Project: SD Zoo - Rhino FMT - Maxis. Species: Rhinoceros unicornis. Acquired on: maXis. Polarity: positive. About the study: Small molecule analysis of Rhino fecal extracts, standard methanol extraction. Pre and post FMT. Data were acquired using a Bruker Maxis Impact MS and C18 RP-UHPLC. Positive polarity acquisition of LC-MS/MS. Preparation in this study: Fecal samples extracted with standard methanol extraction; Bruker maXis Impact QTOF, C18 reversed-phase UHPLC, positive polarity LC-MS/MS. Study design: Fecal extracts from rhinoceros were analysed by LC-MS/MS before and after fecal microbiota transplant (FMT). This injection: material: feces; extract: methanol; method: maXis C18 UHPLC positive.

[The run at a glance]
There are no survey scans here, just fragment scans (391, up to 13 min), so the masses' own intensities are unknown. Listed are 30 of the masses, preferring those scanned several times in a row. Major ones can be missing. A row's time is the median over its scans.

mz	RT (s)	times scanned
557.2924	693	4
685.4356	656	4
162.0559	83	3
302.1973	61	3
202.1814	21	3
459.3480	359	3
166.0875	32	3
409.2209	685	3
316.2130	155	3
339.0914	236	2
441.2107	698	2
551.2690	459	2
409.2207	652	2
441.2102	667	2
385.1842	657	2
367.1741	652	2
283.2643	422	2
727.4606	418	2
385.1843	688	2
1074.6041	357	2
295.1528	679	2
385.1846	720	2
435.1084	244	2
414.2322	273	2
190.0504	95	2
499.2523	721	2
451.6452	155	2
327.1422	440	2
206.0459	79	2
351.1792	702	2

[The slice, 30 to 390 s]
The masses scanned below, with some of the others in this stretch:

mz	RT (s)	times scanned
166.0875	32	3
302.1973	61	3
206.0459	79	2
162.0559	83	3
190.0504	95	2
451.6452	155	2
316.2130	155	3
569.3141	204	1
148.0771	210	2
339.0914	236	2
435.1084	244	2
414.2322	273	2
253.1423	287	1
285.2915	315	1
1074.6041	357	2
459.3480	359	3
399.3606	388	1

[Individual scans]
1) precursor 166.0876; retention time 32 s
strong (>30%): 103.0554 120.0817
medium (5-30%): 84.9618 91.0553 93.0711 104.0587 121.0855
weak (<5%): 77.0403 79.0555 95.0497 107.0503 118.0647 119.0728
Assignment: Likely Phenylalanine, NC(Cc1ccccc1)C(=O)O (C9H11NO2, [M+H]+). Class: Carboxylic acids and derivatives. This scan alone may not settle the call.
Ranked candidates for C9H11NO2 [M+H]+:
- Phenylalanine, NC(Cc1ccccc1)C(=O)O: 0.83
- other: 0.17
Annotated peaks:
- 120.0817 C8H10N+ phenylalanine immonium
- 107.0503 C7H7O+
- 103.0554 C8H7+
- 93.0711 C7H9+ from *Cc1ccccc1
- 91.0553 C7H7+ benzyl/tropylium
- 79.0555 C6H7+ from *c1ccccc1

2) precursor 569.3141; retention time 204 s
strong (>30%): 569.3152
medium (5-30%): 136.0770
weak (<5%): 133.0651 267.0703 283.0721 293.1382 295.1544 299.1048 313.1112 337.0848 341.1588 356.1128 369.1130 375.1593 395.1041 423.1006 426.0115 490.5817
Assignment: Ion formula probably C24H50NaO13+. Another ion of the same compound would help confirm this.

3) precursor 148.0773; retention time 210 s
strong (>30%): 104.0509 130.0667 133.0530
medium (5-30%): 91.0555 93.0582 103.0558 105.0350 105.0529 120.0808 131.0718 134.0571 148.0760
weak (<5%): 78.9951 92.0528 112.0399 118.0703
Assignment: Tentatively 3-methyl-2-oxindole, CC1C(O)=Nc2ccccc21 (C9H9NO, [M+H]+).
Ranked candidates for C9H9NO [M+H]+:
- 3-methyl-2-oxindole, CC1C(O)=Nc2ccccc21: 0.64
- 2-methyl-1H-indol-3-ol, Cc1[nH]c2ccccc2c1O: 0.06
- other: 0.30
Annotated peaks:
- 148.0760 precursor
- 130.0667 C9H8N+
- 120.0808 C8H10N+
- 105.0350 C7H5O+
- 104.0509 C7H6N+
- 103.0558 C8H7+
- 91.0555 C7H7+

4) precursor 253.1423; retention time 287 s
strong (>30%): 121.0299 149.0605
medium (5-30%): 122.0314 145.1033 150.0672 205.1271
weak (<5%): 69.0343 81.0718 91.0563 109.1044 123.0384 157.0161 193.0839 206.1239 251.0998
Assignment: Composition C12H22NaO4+; not identified further. Another ion of the same compound would help confirm this.

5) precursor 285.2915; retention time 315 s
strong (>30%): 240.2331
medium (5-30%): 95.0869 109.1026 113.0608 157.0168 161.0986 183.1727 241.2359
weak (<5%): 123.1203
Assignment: [M+H]+ of C17H36N2O; probably N-[3-(Dimethylamino)propyl]dodecanamide, CCCCCCCCCCCC(=O)NCCCN(C)C or a near isomer. Class: Fatty Acyls.
Annotated peaks:
- 240.2331 C15H30NO+
- 109.1026 C8H13+
- 95.0869 C7H11+

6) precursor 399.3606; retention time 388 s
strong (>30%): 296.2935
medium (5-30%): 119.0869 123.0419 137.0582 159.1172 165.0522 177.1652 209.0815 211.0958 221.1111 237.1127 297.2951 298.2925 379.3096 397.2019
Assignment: Ion formula probably C23H47N2O3+.

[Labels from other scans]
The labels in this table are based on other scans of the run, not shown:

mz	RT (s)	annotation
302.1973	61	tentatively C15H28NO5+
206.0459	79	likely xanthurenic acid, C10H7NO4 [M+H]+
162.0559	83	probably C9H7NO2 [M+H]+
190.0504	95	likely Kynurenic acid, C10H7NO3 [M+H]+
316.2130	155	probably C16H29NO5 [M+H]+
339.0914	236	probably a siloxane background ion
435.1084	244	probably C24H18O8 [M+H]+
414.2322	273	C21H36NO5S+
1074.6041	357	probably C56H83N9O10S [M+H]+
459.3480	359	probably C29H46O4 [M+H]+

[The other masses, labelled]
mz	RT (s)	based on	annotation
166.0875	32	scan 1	likely Phenylalanine, C9H11NO2 [M+H]+
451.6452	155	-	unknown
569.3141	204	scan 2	tentatively C24H50NaO13+
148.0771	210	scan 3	tentatively 3-methyl-2-oxindole, C9H9NO [M+H]+
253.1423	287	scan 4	probably C12H22NaO4+
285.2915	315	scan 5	likely N-[3-(Dimethylamino)propyl]dodecanamide or an isomer, C17H36N2O [M+H]+, usually a lab contaminant
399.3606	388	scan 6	tentatively C23H47N2O3+